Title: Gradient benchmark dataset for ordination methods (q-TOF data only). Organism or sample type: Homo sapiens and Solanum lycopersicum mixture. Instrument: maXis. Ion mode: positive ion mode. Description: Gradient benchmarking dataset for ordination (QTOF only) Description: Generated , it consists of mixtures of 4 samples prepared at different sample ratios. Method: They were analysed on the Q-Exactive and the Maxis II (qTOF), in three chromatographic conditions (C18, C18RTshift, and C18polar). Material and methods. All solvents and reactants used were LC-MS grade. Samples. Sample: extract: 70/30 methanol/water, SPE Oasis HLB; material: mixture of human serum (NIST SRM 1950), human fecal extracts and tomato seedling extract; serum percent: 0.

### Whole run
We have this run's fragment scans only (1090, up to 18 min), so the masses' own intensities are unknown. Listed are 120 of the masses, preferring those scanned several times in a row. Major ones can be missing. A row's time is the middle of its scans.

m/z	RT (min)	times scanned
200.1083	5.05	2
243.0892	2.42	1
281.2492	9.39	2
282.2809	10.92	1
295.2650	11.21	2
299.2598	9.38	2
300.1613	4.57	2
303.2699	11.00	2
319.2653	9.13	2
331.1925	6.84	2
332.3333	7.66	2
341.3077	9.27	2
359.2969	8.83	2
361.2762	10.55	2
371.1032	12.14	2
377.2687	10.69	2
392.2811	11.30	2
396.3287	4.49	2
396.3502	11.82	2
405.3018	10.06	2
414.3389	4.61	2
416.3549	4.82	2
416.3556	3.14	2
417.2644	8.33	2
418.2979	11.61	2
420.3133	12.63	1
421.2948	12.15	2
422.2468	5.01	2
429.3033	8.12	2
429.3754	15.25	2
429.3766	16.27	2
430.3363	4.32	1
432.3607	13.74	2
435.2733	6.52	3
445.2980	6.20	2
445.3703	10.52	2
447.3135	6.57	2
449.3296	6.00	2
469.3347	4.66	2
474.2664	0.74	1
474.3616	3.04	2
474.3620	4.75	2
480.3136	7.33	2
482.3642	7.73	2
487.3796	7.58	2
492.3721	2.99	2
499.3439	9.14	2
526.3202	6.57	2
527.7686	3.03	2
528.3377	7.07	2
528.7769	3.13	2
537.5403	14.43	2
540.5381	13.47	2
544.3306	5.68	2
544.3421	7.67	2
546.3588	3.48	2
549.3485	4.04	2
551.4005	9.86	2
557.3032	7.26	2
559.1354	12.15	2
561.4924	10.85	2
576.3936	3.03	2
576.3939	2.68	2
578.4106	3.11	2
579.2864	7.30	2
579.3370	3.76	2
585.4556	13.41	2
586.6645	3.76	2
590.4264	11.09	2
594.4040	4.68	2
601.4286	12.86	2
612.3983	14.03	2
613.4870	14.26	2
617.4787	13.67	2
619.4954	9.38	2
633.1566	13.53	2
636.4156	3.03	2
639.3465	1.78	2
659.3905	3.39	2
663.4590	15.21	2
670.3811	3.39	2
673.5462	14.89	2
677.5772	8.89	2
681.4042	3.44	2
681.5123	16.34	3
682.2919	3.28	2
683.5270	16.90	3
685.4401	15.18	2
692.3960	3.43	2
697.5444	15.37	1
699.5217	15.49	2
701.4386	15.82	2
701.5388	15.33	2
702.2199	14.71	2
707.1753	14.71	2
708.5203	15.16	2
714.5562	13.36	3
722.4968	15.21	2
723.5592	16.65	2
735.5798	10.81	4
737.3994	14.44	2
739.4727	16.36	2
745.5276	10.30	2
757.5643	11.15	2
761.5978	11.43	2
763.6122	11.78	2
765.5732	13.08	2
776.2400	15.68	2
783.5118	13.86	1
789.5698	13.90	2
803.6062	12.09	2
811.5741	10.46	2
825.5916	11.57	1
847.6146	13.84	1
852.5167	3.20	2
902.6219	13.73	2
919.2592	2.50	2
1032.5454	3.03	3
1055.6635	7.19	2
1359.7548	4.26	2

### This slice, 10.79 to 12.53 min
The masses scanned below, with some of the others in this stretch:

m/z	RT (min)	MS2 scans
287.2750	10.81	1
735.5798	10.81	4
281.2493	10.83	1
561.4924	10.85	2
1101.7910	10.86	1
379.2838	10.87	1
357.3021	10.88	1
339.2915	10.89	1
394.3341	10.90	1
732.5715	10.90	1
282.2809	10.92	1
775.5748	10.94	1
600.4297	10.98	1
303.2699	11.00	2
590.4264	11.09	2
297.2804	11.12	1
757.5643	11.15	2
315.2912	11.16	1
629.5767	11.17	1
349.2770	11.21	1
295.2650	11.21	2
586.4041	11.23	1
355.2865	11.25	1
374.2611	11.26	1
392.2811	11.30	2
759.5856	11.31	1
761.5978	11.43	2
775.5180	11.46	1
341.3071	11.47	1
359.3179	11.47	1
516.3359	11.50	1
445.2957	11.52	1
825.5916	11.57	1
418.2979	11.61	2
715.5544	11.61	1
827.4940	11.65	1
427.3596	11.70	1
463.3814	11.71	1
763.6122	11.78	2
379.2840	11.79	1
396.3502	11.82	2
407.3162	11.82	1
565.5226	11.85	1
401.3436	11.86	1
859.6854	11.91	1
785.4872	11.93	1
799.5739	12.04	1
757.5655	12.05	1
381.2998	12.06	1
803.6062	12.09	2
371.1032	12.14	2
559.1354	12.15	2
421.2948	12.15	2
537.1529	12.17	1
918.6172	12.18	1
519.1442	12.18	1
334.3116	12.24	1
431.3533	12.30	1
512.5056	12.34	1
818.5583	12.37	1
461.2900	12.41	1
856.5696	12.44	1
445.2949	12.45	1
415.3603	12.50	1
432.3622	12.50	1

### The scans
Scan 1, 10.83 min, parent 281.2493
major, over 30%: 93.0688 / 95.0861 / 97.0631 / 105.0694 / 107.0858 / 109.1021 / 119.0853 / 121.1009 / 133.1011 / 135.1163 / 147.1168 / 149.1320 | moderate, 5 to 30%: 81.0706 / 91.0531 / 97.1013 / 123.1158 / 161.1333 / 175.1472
The ion is C18H33O2+. Class: Fatty Acyls.
Assigned peaks:
- 81.0706: C6H9+
- 91.0531: C7H7+
- 93.0688: C7H9+
- 95.0861: C7H11+
- 97.1013: C7H13+
- 105.0694: C8H9+
- 107.0858: C8H11+
- 119.0853: C9H11+
- 121.1009: C9H13+
- 123.1158: C9H15+
- 133.1011: C10H13+
- 135.1163: C10H15+
- 147.1168: C11H15+
- 149.1320: C11H17+

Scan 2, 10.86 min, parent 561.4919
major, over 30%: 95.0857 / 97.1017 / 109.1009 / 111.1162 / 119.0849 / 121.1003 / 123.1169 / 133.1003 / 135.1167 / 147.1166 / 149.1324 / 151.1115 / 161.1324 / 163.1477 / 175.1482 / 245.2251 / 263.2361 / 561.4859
The ion is C36H65O4+. Class: Fatty Acyls.
Assigned peaks:
- 95.0857: C7H11+
- 97.1017: C7H13+
- 109.1009: C8H13+
- 111.1162: C8H15+
- 119.0849: C9H11+
- 121.1003: C9H13+
- 123.1169: C9H15+
- 133.1003: C10H13+
- 135.1167: C10H15+
- 147.1166: C11H15+
- 149.1324: C11H17+
- 151.1115: C10H15O+
- 161.1324: C12H17+
- 163.1477: C12H19+
- 175.1482: C13H19+
- 245.2251: C18H29+
- 263.2361: C18H31O+
- 561.4859: C36H65O4+ (precursor)

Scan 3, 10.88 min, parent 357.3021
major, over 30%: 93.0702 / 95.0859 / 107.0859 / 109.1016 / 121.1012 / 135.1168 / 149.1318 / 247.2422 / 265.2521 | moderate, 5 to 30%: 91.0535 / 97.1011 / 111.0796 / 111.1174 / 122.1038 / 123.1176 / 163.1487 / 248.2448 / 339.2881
MG 18:1, C21H40O4, [M+H]+ (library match). The chain is known only by its carbons and double bonds. Belongs to monoacylglycerol.
Assigned peaks:
- 93.0702: C7H9+
- 95.0859: C7H11+
- 97.1011: C7H13+
- 107.0859: C8H11+
- 109.1016: C8H13+
- 111.0796: C7H11O+
- 111.1174: C8H15+
- 121.1012: C9H13+
- 135.1168: C10H15+
- 149.1318: C11H17+
- 163.1487: C12H19+
- 247.2422: C18H31+
- 265.2521: C18H33O+ loss of C3H8O3
- 339.2881: C21H39O3+ loss of H2O

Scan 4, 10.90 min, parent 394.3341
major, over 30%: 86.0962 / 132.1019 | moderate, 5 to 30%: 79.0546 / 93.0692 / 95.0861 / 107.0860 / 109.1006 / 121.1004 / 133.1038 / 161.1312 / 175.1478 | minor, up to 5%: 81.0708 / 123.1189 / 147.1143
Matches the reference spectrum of FA 18:2 amide of leucine: C24H43NO3, ion [M+H]+.
Assigned peaks:
- 79.0546: C6H7+
- 86.0962: C5H12N+
- 93.0692: C7H9+
- 95.0861: C7H11+
- 107.0860: C8H11+
- 109.1006: C8H13+
- 121.1004: C9H13+
- 132.1019: C6H14NO2+
- 161.1312: C12H17+
- 175.1478: C13H19+

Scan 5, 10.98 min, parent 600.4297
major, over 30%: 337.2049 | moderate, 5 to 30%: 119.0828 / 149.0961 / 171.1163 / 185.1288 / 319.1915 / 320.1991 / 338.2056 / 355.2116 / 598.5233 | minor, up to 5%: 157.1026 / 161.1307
By mass alone: 171.1163 C13H15+, 149.0961 C10H13O+.

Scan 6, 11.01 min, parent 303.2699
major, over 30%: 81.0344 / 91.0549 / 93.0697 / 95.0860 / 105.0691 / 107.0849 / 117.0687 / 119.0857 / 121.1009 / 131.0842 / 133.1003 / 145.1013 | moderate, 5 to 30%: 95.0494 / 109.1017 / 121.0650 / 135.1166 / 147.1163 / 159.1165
The ion is C21H35O+.
Assigned peaks:
- 91.0549: C7H7+
- 93.0697: C7H9+
- 95.0494: C6H7O+
- 95.0860: C7H11+
- 105.0691: C8H9+
- 107.0849: C8H11+
- 109.1017: C8H13+
- 117.0687: C9H9+
- 119.0857: C9H11+
- 121.0650: C8H9O+
- 121.1009: C9H13+
- 133.1003: C10H13+
- 135.1166: C10H15+
- 145.1013: C11H13+
- 147.1163: C11H15+
- 159.1165: C12H15+

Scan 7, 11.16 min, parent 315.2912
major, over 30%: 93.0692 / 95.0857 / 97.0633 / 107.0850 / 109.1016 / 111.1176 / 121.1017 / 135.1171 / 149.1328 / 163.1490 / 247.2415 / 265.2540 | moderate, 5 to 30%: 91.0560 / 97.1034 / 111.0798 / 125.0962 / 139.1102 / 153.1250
Ion C19H39O3+, likely [M+H]+ of C19H38O3; structure open. Class: Fatty Acyls.
Assigned peaks:
- 93.0692: C7H9+
- 95.0857: C7H11+
- 107.0850: C8H11+
- 109.1016: C8H13+
- 111.0798: C7H11O+
- 111.1176: C8H15+
- 121.1017: C9H13+
- 125.0962: C8H13O+
- 135.1171: C10H15+
- 149.1328: C11H17+
- 247.2415: C18H31+

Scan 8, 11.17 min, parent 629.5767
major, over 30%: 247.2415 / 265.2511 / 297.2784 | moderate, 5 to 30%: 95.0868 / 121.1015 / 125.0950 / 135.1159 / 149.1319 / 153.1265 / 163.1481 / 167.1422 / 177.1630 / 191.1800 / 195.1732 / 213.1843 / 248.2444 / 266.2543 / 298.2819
The ion is C38H77O6+. Class: Fatty Acyls.
Assigned peaks:
- 121.1015: C9H13+
- 125.0950: C8H13O+
- 135.1159: C10H15+
- 149.1319: C11H17+
- 153.1265: C10H17O+
- 163.1481: C12H19+
- 167.1422: C11H19O+
- 177.1630: C13H21+
- 191.1800: C14H23+
- 195.1732: C13H23O+
- 213.1843: C13H25O2+
- 247.2415: C18H31+
- 265.2511: C18H33O+
- 297.2784: C19H37O2+

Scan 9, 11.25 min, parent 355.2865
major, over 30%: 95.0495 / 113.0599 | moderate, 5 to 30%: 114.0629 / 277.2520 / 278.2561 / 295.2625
Ion C21H39O4+, likely [M+H]+ of C21H38O4; structure open.
Candidates for C21H38O4 [M+H]+, with the chance of each:
- Persenone B, CCCCCCCCCCCCCC=CC(=O)CC(O)COC(C)=O (0.38)
- [(2R,3R,4R)-2-methyl-5-oxo-4-tetradecyloxolan-3-yl] acetate, CCCCCCCCCCCCCCC1C(=O)OC(C)C1OC(C)=O (0.04)
- 7-(2-hydroxytetradecyl)-2,6-dioxabicyclo[3.3.1]nonan-3-one, CCCCCCCCCCCCC(O)CC1CC2CC(CC(=O)O2)O1 (0.03)
- something else (0.55)
Assigned peaks:
- 95.0495: C6H7O+
- 113.0599: C6H9O2+
- 277.2520: C19H33O+ loss of C2H6O3
- 295.2625: C19H35O2+ loss of C2H4O2

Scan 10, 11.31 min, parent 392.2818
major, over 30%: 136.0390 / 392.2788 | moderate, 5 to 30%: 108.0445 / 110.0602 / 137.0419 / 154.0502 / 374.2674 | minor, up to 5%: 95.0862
The ion is C23H38NO4+. Class: Benzene and substituted derivatives.
Assigned peaks:
- 95.0862: C7H11+
- 108.0445: C6H6NO+
- 110.0602: C6H8NO+
- 136.0390: C7H6NO2+
- 154.0502: C7H8NO3+
- 374.2674: C23H36NO3+ loss of H2O
- 392.2788: C23H38NO4+ (precursor)

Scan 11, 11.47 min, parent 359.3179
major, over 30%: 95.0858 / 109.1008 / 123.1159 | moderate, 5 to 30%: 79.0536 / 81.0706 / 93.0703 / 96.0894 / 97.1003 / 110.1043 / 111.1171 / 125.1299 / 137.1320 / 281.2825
Ion C21H43O4+, likely [M+H]+ of C21H42O4; structure open. Class: Fatty Acyls.
Candidates for C21H42O4 [M+H]+, with the chance of each:
- CCCCCCCCCCCCCCCC(O)CC(O)COC(C)=O (in silico) (0.19)
- methyl 3,8-dihydroxyicosanoate, CCCCCCCCCCCCC(O)CCCCC(O)CC(=O)OC (0.03)
- something else (0.78)
Assigned peaks:
- 79.0536: C6H7+
- 81.0706: C6H9+
- 93.0703: C7H9+
- 95.0858: C7H11+
- 97.1003: C7H13+
- 109.1008: C8H13+
- 111.1171: C8H15+
- 123.1159: C9H15+
- 137.1320: C10H17+
- 281.2825: C19H37O+ loss of C2H6O3

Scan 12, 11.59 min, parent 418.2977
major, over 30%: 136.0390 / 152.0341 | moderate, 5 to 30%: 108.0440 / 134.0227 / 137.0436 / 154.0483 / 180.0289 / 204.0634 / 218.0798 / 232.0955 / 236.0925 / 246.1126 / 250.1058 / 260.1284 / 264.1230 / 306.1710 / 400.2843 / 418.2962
The ion is C25H40NO4+. Class: Benzene and substituted derivatives.
Assigned peaks:
- 108.0440: C6H6NO+
- 134.0227: C7H4NO2+
- 136.0390: C7H6NO2+
- 152.0341: C7H6NO3+
- 180.0289: C8H6NO4+
- 218.0798: C12H12NO3+
- 232.0955: C13H14NO3+
- 246.1126: C14H16NO3+
- 250.1058: C13H16NO4+
- 260.1284: C15H18NO3+
- 264.1230: C14H18NO4+
- 400.2843: C25H38NO3+ loss of H2O
- 418.2962: C25H40NO4+ (precursor)

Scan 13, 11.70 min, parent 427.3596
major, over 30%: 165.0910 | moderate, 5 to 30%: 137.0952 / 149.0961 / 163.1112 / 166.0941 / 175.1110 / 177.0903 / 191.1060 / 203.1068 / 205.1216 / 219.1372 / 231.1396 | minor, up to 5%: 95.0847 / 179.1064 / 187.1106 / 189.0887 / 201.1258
The ion is C29H47O2+. Class: Prenol lipids.
Candidates for C29H46O2 [M+H]+, with the chance of each:
- CC(C)=CCCC(C)=CCCC(C)CCCC1(C)CCc2c(C)c(O)c(C)c(C)c2O1 (0.46)
- something else (0.54)
Assigned peaks:
- 95.0847: C7H11+
- 137.0952: C9H13O+
- 149.0961: C10H13O+
- 163.1112: C11H15O+
- 165.0910: C10H13O2+
- 175.1110: C12H15O+
- 177.0903: C11H13O2+
- 179.1064: C11H15O2+
- 187.1106: C13H15O+
- 191.1060: C12H15O2+
- 203.1068: C13H15O2+
- 205.1216: C13H17O2+
- 219.1372: C14H19O2+

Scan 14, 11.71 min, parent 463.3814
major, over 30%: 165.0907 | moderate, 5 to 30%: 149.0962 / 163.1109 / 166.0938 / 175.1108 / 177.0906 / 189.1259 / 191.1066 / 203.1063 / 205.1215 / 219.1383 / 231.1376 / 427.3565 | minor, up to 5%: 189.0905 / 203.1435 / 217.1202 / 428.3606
Ion C29H51O4+, likely [M+H]+ of C29H50O4; structure open. Class: Prenol lipids.
Candidates for C29H50O4 [M+H]+, with the chance of each:
- Cc1c(C)c2c(c(C)c1O)CCC(C)(CCCC(C)CCCC(C)(O)CCCC(C)(C)O)O2 (0.22)
- Cc1c(C)c2c(c(C)c1O)CCC(C)(CCCC(C)CC(O)CC(C)CCCC(C)(C)O)O2 (0.05)
- CC1=C(C)C(=O)C(CCC(C)(O)CCCC(C)CCCC(C)CCCC(C)CO)=C(C)C1=O (0.04)
- something else (0.69)
Assigned peaks:
- 149.0962: C10H13O+
- 163.1109: C11H15O+
- 165.0907: C10H13O2+
- 175.1108: C12H15O+
- 177.0906: C11H13O2+
- 189.0905: C12H13O2+
- 191.1066: C12H15O2+
- 203.1063: C13H15O2+
- 203.1435: C14H19O+
- 205.1215: C13H17O2+
- 219.1383: C14H19O2+
- 231.1376: C15H19O2+
- 427.3565: C29H47O2+ loss of 2 H2O

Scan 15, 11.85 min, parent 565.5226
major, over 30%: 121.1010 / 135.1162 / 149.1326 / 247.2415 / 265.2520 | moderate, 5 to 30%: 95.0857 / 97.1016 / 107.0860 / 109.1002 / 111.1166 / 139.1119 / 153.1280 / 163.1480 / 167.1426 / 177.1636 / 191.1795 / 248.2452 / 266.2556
The ion is C36H69O4+. Class: Fatty Acyls.
Assigned peaks:
- 95.0857: C7H11+
- 97.1016: C7H13+
- 107.0860: C8H11+
- 109.1002: C8H13+
- 111.1166: C8H15+
- 121.1010: C9H13+
- 135.1162: C10H15+
- 139.1119: C9H15O+
- 149.1326: C11H17+
- 153.1280: C10H17O+
- 163.1480: C12H19+
- 167.1426: C11H19O+
- 177.1636: C13H21+
- 191.1795: C14H23+
- 247.2415: C18H31+
- 265.2520: C18H33O+

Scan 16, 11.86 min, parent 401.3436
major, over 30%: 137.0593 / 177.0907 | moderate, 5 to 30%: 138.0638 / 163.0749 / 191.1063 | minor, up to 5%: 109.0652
The ion is C27H45O2+. Class: Prenol lipids.
Assigned peaks:
- 109.0652: C7H9O+
- 137.0593: C8H9O2+
- 163.0749: C10H11O2+
- 177.0907: C11H13O2+
- 191.1063: C12H15O2+

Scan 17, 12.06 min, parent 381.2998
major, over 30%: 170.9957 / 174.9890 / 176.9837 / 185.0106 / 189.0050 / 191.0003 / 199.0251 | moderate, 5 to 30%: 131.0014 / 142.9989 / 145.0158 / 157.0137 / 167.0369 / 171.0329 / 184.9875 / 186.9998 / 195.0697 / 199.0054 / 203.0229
No annotation.

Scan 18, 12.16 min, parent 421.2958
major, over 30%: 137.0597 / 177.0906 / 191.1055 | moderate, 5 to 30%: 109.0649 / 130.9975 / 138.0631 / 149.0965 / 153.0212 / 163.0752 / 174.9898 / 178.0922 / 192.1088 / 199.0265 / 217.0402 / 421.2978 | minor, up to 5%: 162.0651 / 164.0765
By mass alone: 149.0965 C10H13O+, 109.0649 C7H9O+.

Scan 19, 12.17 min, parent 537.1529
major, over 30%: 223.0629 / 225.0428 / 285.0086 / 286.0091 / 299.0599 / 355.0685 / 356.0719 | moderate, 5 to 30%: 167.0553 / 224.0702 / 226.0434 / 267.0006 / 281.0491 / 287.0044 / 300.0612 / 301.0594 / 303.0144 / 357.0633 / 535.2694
Likely siloxane background ion.

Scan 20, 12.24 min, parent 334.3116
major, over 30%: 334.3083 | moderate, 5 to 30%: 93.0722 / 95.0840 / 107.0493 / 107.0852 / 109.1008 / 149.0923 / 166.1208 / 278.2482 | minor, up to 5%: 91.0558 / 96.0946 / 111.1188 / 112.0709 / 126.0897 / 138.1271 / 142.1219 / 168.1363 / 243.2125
The ion is C22H40NO+. This scan alone may not settle the call.

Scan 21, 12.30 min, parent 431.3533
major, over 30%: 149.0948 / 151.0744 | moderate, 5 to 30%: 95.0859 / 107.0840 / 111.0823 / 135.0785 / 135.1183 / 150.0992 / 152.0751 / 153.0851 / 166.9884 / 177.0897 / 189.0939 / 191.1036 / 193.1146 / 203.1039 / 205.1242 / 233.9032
Tentative composition C28H47O3+. This scan alone may not settle the call.
Assigned peaks:
- 95.0859: C7H11+
- 149.0948: C10H13O+
- 151.0744: C9H11O2+
- 177.0897: C11H13O2+

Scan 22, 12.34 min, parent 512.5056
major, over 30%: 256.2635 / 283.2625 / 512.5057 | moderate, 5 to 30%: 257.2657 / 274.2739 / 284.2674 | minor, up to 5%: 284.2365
The ion is C32H66NO3+.
Assigned peaks:
- 256.2635: C16H34NO+
- 274.2739: C16H36NO2+
- 283.2625: C18H35O2+
- 512.5057: C32H66NO3+ (precursor)

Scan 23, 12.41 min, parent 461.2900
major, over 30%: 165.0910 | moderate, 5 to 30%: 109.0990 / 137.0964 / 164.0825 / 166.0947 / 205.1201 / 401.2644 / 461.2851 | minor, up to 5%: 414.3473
By mass alone: 165.0910 C10H13O2+, 137.0964 C9H13O+.

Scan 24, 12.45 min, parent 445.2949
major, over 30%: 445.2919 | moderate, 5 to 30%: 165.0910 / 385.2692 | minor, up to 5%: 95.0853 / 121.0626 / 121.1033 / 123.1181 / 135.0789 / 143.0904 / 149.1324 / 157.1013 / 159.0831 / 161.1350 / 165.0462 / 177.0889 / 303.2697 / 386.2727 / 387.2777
Tentative composition C25H42NaO5+.
Assigned peaks:
- 95.0853: C7H11+
- 121.0626: C6H10NaO+
- 149.1324: C11H17+
- 157.1013: C12H13+
- 165.0910: C10H13O2+
- 177.0889: C9H14NaO2+
- 385.2692: C23H38NaO3+ loss of C2H4O2
- 445.2919: C25H42NaO5+ (precursor)

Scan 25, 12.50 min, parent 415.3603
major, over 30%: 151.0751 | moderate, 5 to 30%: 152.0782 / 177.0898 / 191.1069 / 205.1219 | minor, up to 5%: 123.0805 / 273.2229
Ion C28H47O2+, likely [M+H]+ of C28H46O2; structure open.
Candidates for C28H46O2 [M+H]+, with the chance of each:
- CC(C)=CCCC(C)CCCC(C)CCCC1(C)CCc2cc(O)c(C)c(C)c2O1 (0.25)
- CC(C)=CCCC(C)CCCC(C)CCCC1(C)CCc2c(C)c(O)cc(C)c2O1 (0.13)
- something else (0.62)
Assigned peaks:
- 123.0805: C8H11O+
- 151.0751: C9H11O2+
- 177.0898: C11H13O2+
- 191.1069: C12H15O2+
- 205.1219: C13H17O2+

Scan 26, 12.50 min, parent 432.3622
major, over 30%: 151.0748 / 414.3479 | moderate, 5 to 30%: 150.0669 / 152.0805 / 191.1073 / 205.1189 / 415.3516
Candidate ion formulas, none certain: C26H46N3O2+ 0.41; C24H51NO3P+ 0.21. Mass differences fit H2O to 414.3479.

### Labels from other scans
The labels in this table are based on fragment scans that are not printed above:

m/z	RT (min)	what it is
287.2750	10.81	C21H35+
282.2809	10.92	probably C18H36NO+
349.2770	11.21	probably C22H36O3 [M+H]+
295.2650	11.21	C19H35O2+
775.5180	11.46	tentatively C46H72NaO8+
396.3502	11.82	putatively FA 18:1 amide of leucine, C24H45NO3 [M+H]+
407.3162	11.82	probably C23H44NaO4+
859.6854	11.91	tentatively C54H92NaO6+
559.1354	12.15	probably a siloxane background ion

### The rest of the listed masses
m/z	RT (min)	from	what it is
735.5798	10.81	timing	probably [2M+Na]+ of the molecule that gives 357.3021 (putatively MG 18:1)
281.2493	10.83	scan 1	C18H33O2+
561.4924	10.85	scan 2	C36H65O4+
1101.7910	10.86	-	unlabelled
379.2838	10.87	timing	probably [M+Na]+ of the molecule that gives 357.3021 (putatively MG 18:1)
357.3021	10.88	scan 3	putatively MG 18:1, C21H40O4 [M+H]+
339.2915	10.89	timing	probably [M+H-H2O]+ of the molecule that gives 357.3021 (putatively MG 18:1)
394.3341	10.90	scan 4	putatively FA 18:2 amide of leucine, C24H43NO3 [M+H]+
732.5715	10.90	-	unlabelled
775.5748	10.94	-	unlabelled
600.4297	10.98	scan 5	unlabelled
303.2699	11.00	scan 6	C21H35O+
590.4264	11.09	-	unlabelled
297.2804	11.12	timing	probably [M+H-H2O]+ of the molecule that gives 315.2912 (C19H38O3)
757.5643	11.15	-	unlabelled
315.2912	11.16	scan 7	probably C19H38O3 [M+H]+
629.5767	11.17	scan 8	C38H77O6+
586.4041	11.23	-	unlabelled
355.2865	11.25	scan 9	probably C21H38O4 [M+H]+
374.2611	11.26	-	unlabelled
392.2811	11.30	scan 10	C23H38NO4+
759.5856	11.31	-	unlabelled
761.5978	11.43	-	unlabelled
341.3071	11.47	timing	probably [M+H-H2O]+ of the molecule that gives 359.3179 (C21H42O4)
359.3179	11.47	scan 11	probably C21H42O4 [M+H]+
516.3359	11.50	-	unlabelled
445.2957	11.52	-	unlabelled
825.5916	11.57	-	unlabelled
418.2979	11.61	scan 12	C25H40NO4+
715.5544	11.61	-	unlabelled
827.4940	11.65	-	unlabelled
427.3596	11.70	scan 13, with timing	probably [M+H-2H2O]+ of the molecule that gives 463.3814 (C29H50O4)
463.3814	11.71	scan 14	probably C29H50O4 [M+H]+
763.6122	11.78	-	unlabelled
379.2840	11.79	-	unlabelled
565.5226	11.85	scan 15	C36H69O4+
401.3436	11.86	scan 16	C27H45O2+
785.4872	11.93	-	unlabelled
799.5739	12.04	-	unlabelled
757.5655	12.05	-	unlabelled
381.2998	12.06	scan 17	unlabelled
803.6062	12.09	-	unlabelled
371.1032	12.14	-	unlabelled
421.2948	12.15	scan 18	unlabelled
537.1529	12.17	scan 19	probably a siloxane background ion
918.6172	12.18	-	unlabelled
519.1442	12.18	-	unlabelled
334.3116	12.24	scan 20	probably C22H40NO+
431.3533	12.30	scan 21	tentatively C28H47O3+
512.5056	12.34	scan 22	C32H66NO3+
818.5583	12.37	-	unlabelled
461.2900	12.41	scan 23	unlabelled
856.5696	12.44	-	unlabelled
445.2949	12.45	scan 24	tentatively C25H42NaO5+
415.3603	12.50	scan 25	probably C28H46O2 [M+H]+
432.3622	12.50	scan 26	unlabelled

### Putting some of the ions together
- At 10.88 min, 4 masses probably come from one molecule, putatively MG 18:1 (C21H40O4): 357.3021 [M+H]+, 379.2838 [M+Na]+, 339.2915 [M+H-H2O]+ and 735.5798 [2M+Na]+.
- At 11.16 min, 2 masses probably come from one molecule, C19H38O3: 315.2912 [M+H]+ and 297.2804 [M+H-H2O]+.
- At 11.47 min, 2 masses probably come from one molecule, C21H42O4: 359.3179 [M+H]+ and 341.3071 [M+H-H2O]+.
- At 11.71 min, 2 masses probably come from one molecule, C29H50O4: 463.3814 [M+H]+ and 427.3596 [M+H-2H2O]+.